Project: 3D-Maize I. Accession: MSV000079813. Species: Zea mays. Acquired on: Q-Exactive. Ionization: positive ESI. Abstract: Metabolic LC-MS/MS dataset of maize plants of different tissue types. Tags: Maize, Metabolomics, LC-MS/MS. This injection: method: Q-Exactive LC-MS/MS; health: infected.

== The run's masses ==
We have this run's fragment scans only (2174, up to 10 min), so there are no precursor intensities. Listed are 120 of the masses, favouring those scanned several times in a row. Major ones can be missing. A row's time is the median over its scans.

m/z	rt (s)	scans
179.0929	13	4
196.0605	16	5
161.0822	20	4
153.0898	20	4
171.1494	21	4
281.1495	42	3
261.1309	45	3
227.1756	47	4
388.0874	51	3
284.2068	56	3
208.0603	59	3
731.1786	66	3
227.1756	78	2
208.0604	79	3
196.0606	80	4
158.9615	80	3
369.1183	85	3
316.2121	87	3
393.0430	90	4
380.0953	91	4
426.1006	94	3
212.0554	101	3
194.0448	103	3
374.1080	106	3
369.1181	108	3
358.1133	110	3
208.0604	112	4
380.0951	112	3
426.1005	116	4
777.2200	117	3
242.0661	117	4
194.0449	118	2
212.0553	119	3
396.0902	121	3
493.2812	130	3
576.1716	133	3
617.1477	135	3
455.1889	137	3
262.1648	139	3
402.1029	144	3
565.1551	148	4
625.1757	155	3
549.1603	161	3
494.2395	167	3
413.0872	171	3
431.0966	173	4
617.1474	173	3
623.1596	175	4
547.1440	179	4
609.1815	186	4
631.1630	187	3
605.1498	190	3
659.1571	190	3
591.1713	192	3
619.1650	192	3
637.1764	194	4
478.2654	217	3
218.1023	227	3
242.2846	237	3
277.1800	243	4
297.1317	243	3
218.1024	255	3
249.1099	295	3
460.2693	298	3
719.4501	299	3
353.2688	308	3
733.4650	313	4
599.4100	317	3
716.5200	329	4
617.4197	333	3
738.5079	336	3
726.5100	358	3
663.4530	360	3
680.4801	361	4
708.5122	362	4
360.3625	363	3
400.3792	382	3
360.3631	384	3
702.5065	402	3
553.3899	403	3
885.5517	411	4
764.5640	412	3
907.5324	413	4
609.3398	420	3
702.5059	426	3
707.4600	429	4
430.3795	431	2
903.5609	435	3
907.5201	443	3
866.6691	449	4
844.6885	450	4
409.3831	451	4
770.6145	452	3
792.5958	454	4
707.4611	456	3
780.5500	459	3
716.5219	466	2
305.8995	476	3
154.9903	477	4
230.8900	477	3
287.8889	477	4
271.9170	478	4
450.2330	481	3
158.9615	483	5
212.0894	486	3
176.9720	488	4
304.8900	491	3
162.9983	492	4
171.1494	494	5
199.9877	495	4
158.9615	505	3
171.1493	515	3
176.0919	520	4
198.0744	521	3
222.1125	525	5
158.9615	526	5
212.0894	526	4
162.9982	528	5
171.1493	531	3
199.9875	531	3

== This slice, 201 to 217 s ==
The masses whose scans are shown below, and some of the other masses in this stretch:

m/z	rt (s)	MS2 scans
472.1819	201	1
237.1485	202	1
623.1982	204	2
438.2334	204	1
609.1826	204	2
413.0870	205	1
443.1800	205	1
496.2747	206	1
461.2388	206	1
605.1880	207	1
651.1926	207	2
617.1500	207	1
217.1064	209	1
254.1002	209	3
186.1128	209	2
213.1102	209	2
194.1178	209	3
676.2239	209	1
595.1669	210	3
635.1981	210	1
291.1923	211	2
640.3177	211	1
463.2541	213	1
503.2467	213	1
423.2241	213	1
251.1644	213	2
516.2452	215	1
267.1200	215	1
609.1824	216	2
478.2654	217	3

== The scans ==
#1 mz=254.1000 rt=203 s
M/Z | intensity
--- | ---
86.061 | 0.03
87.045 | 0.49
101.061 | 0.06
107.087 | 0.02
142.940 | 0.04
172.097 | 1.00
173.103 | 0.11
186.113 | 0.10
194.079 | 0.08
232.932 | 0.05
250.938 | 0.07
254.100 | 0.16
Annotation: C10H17NNaO5+; most likely C10H17NO5 as [M+Na]+. No structure assigned. Another ion of the same compound would help confirm this. Estimated probability 0.91.
Fragment ions: 87.045: C4H7O2+ | 172.097: C8H14NO3+ (loss of C2H3NaO2) | 186.113: C9H16NO3+ (loss of CHNaO2) | 194.079: C8H13NNaO3+ (loss of C2H4O2) | 254.100: C10H17NNaO5+ precursor

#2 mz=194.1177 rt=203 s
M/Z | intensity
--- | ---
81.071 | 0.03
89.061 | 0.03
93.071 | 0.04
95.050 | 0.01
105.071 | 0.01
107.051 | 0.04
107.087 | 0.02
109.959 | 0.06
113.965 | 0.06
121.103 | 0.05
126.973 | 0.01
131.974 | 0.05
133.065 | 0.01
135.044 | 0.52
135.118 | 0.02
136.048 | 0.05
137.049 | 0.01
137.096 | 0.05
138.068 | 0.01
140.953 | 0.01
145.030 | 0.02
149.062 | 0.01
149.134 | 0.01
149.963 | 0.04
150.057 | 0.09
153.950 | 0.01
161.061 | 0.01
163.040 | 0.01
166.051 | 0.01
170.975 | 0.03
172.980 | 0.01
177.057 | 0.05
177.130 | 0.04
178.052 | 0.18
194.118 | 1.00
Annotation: Composition C11H16NO2+; not identified further. This scan alone may not settle the call. Estimated probability 0.92.
Fragment ions: 135.044: C8H7O2+ (loss of C3H9N) | 137.096: C9H13O+ (loss of C2H3NO) | 194.118: C11H16NO2+ precursor

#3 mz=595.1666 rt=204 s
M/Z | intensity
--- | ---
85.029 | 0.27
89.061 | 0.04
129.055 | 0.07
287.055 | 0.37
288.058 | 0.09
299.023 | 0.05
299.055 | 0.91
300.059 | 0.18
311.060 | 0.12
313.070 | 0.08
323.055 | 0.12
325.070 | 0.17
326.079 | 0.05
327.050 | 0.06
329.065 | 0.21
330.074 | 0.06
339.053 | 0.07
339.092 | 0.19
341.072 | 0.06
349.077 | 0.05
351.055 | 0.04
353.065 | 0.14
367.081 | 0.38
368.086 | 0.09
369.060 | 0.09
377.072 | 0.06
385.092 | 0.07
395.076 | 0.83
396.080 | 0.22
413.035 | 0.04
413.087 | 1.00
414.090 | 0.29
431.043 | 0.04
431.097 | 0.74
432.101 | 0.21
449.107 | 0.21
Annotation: Composition C27H31O15+; not identified further. Estimated probability 1.00.
Fragment ions: 85.029: C4H5O2+ | 129.055: C6H9O3+ | 287.055: C15H11O6+ | 299.055: C16H11O6+ | 323.055: C18H11O6+ | 327.050: C17H11O7+ | 329.065: C17H13O7+ | 339.092: C12H19O11+ | 341.072: C11H17O12+ | 349.077: C13H17O11+ | 351.055: C12H15O12+ | 353.065: C19H13O7+ | 367.081: C20H15O7+ | 369.060: C19H13O8+ | 377.072: C14H17O12+ | 385.092: C20H17O8+ | 413.035: C16H13O13+ | 413.087: C21H17O9+ | 431.097: C21H19O10+ | 449.107: C21H21O11+

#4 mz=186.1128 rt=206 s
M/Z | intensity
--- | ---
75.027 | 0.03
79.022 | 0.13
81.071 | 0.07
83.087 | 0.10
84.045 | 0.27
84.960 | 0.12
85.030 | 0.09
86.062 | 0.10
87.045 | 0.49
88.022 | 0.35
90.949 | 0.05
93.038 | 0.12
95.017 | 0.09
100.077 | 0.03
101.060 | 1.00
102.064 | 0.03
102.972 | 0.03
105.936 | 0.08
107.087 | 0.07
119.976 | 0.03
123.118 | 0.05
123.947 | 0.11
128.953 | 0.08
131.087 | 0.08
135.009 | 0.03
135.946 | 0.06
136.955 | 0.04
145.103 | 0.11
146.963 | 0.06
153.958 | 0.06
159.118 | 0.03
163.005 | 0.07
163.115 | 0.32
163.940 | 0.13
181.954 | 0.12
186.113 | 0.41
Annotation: Best ion formula, uncertain: C9H16NO3+. Estimated probability 0.78.
Fragment ions: 84.045: C4H6NO+ | 87.045: C4H7O2+ (loss of C5H9NO) | 101.060: C5H9O2+ (loss of C4H7NO) | 186.113: C9H16NO3+ precursor

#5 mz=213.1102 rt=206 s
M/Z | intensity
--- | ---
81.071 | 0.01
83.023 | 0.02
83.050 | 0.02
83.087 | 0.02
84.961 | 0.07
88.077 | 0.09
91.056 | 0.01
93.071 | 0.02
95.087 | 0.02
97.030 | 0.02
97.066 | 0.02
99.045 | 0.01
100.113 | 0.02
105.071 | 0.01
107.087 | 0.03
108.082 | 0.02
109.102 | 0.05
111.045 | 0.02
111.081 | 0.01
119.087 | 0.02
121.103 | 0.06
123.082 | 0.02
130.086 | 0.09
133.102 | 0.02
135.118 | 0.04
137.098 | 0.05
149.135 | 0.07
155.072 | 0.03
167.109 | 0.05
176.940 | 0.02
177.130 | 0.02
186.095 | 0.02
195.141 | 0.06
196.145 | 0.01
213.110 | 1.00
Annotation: Best ion formula, uncertain: C9H18NaO4+. Another ion of the same compound would help confirm this.

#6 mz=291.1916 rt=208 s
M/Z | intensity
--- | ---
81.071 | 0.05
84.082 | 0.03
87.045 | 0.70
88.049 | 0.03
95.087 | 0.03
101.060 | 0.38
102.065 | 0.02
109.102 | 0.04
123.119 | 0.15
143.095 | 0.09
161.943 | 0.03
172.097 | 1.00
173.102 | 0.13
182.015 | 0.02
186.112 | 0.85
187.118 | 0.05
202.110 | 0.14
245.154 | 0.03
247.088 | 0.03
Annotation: Formula candidates: C13H27N2O5+, score 0.62. The first would be C13H26N2O5 as [M+H]+. Under C13H27N2O5+: assigned product ions: 186.112 C9H16NO3+, 172.097 C8H14NO3+, 101.060 C5H9O2+, 87.045 C4H7O2+.

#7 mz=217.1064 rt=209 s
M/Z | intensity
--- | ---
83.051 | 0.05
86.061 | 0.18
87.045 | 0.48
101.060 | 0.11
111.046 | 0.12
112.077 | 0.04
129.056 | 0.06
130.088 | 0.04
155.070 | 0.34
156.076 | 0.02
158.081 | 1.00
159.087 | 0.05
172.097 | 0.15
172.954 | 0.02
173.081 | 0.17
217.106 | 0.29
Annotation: [M+Na]+ of C9H14N4O; best candidate, uncertain: Azimexon, CC(C)(N1CC1C#N)N1CC1C(N)=O. This spectrum alone may not be enough to confirm it. Estimated probability 0.54.
Ranked candidates for C9H14N4O [M+Na]+: Azimexon, CC(C)(N1CC1C#N)N1CC1C(N)=O 0.54 | other 0.46
Fragment ions: 86.061: C4H8NO+ | 158.081: C8H11N2Na+• | 173.081: C7H10N4Na+ (loss of C2H4O) | 217.106: C9H14N4NaO+ precursor

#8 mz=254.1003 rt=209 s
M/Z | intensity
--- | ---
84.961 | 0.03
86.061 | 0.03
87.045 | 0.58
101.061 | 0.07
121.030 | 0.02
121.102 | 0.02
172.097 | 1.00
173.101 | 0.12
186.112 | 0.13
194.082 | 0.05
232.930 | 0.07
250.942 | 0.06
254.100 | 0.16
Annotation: C10H17NNaO5+; most likely C10H17NO5 as [M+Na]+. No structure assigned. Another ion of the same compound would help confirm this. Estimated probability 0.91.
Fragment ions: 87.045: C4H7O2+ | 172.097: C8H14NO3+ (loss of C2H3NaO2) | 186.112: C9H16NO3+ (loss of CHNaO2) | 194.082: C10H12NO3+ | 254.100: C10H17NNaO5+ precursor

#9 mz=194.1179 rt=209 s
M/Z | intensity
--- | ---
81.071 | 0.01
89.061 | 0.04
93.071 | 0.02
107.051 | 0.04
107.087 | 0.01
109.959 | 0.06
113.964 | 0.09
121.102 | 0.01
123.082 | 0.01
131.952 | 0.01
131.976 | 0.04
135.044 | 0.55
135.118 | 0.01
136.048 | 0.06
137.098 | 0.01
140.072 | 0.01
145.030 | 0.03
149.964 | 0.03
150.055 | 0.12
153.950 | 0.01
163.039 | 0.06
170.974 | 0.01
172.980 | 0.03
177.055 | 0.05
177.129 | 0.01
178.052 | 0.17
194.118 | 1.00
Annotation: Composition C11H16NO2+; not identified further. This scan alone may not settle the call. Estimated probability 0.97.
Ranked candidates for C11H15NO2 [M+H]+: 3,4-Methylenedioxy-N-methylamphetamine (MDMA), CNC(C)Cc1ccc2c(c1)OCO2 0.23 | 3-amino-6-propan-2-yl-2,3-dihydro-1-benzofuran-7-ol, CC(C)c1ccc2c(c1O)OCC2N 0.04 | 1,3-Benzodioxolylbutanamine, CCC(N)Cc1ccc2c(c1)OCO2 0.04 | other 0.69
Fragment ions: 135.044: C8H7O2+ (loss of C3H9N) | 150.055: C8H8NO2+ (loss of C3H8) | 194.118: C11H16NO2+ precursor

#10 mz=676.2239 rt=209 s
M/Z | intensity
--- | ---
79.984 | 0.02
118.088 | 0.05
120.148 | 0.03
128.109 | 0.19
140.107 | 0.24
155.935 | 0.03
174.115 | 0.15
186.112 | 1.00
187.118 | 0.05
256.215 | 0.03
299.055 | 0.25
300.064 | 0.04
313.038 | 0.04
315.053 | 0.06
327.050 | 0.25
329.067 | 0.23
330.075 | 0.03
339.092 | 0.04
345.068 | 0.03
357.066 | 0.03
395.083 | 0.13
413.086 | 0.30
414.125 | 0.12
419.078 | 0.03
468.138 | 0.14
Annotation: Best ion formula, uncertain: C32H38NO15+. Estimated probability 0.56.
Fragment ions: 140.107: C8H14NO+ | 186.112: C9H16NO3+ | 299.055: C16H11O6+ | 327.050: C17H11O7+ | 329.067: C17H13O7+ | 339.092: C12H19O11+ | 395.083: C14H19O13+ | 413.086: C21H17O9+ | 414.125: C14H24NO13+ | 468.138: C17H26NO14+

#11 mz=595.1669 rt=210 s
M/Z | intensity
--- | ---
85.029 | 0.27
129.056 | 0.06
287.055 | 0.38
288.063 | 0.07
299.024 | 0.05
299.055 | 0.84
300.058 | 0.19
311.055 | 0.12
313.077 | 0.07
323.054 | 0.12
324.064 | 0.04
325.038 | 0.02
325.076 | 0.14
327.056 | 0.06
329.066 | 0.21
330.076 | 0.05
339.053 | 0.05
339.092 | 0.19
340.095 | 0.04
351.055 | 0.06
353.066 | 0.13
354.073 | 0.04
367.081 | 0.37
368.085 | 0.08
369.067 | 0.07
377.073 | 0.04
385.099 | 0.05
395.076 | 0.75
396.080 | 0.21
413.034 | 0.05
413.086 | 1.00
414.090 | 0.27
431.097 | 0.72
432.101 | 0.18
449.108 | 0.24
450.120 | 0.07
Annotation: Composition C27H31O15+; not identified further. Estimated probability 1.00.
Fragment ions: 85.029: C4H5O2+ | 287.055: C15H11O6+ | 299.024: C8H11O12+ | 299.055: C16H11O6+ | 311.055: C17H11O6+ | 313.077: C10H17O11+ | 325.076: C11H17O11+ | 327.056: C10H15O12+ | 329.066: C17H13O7+ | 339.092: C12H19O11+ | 351.055: C12H15O12+ | 353.066: C19H13O7+ | 367.081: C20H15O7+ | 369.067: C12H17O13+ | 377.073: C14H17O12+ | 385.099: C13H21O13+ | 413.034: C16H13O13+ | 413.086: C21H17O9+ | 431.097: C21H19O10+ | 449.108: C21H21O11+

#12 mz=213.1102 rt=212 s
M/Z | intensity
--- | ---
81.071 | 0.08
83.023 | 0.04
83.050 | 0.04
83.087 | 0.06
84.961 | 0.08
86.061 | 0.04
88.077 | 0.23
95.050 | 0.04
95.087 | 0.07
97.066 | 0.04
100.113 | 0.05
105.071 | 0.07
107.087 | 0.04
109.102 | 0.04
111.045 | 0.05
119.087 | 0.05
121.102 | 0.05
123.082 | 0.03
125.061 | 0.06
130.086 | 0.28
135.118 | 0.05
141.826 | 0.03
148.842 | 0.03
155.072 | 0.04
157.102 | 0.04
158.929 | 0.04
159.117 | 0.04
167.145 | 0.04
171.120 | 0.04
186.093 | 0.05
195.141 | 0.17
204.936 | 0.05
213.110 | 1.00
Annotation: Best ion formula, uncertain: C9H18NaO4+. Another ion of the same compound would help confirm this.

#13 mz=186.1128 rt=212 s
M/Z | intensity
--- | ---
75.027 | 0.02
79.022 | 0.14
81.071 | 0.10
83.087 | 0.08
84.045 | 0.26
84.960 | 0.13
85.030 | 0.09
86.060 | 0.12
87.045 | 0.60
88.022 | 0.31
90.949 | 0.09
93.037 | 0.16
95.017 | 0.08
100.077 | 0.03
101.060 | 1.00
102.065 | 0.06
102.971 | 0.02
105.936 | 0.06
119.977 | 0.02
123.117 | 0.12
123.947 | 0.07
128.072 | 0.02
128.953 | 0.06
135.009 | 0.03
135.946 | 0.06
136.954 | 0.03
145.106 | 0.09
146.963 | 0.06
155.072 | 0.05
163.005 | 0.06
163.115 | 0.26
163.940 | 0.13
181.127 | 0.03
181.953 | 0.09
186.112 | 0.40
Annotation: Best ion formula, uncertain: C9H16NO3+. Estimated probability 0.78.
Fragment ions: 84.045: C4H6NO+ | 86.060: C4H8NO+ | 87.045: C4H7O2+ (loss of C5H9NO) | 101.060: C5H9O2+ (loss of C4H7NO) | 155.072: C8H11O3+ (loss of CH5N) | 186.112: C9H16NO3+ precursor

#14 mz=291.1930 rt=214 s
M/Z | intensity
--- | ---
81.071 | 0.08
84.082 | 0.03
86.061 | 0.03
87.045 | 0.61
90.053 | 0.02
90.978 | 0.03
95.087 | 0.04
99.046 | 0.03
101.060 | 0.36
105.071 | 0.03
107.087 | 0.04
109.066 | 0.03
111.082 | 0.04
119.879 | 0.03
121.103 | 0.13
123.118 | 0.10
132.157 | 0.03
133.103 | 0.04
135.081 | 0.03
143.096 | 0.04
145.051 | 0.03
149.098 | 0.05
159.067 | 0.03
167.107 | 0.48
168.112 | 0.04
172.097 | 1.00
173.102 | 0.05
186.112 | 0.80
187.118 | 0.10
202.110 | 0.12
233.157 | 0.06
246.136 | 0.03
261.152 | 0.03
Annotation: Low-mass fragments fit 101.060 C5H9O2+, 87.045 C4H7O2+.

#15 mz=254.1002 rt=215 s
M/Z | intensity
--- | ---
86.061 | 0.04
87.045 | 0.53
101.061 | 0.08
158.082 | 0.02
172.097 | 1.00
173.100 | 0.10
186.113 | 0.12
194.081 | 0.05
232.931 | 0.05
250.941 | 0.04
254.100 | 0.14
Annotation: [M+Na]+ of C10H17NO5; best candidate, uncertain: 2-[acetyl(2-acetyloxyethyl)amino]ethyl acetate, CC(=O)OCCN(CCOC(C)=O)C(C)=O. Estimated probability 0.64.
Ranked candidates for C10H17NO5 [M+Na]+: 2-[acetyl(2-acetyloxyethyl)amino]ethyl acetate, CC(=O)OCCN(CCOC(C)=O)C(C)=O 0.64 | other 0.36
Fragment ions: 87.045: C4H7O2+ | 172.097: C8H14NO3+ (loss of C2H3NaO2) | 186.113: C9H16NO3+ (loss of CHNaO2) | 194.081: C10H12NO3+ | 254.100: C10H17NNaO5+ precursor

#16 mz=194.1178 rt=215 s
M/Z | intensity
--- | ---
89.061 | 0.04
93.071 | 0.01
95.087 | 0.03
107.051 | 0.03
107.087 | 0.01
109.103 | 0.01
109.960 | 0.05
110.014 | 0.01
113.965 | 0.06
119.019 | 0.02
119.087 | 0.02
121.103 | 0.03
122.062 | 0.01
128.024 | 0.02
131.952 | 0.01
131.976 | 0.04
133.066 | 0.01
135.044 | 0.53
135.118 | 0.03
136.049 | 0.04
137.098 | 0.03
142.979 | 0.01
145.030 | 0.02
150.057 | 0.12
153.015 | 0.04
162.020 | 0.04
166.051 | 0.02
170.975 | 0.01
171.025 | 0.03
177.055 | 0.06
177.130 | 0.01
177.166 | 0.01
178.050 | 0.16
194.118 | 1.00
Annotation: Composition C11H16NO2+; not identified further. This scan alone may not settle the call. Estimated probability 0.96.
Fragment ions: 135.044: C8H7O2+ (loss of C3H9N) | 194.118: C11H16NO2+ precursor

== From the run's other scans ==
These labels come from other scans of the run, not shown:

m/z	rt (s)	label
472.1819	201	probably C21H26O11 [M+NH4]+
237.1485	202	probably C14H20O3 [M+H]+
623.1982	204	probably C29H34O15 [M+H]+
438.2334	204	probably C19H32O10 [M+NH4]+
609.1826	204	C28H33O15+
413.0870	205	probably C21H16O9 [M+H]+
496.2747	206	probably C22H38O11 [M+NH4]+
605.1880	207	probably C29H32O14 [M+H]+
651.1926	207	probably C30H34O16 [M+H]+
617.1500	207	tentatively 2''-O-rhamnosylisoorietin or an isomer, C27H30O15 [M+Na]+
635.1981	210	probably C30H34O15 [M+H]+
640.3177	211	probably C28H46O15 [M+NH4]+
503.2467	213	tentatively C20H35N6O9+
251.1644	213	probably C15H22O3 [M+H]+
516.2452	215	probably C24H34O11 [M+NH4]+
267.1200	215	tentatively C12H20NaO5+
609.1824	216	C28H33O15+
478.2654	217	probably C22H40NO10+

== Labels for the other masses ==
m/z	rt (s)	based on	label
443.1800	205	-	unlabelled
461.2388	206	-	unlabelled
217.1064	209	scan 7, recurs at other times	tentatively Azimexon, C9H14N4O [M+Na]+ (perhaps background, or a peak's tail)
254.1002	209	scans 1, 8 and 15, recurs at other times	tentatively 2-[acetyl(2-acetyloxyethyl)amino]ethyl acetate, C10H17NO5 [M+Na]+, usually a lab contaminant (perhaps background, or a peak's tail)
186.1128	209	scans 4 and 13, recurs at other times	tentatively C9H16NO3+ (perhaps background, or a peak's tail)
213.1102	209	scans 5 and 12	tentatively C9H18NaO4+
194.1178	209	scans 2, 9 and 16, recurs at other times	probably C11H16NO2+ (perhaps background, or a peak's tail)
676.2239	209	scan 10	tentatively C32H38NO15+
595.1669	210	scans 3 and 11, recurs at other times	C27H31O15+ (perhaps background, or a peak's tail)
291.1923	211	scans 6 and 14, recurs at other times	unlabelled (perhaps background, or a peak's tail)
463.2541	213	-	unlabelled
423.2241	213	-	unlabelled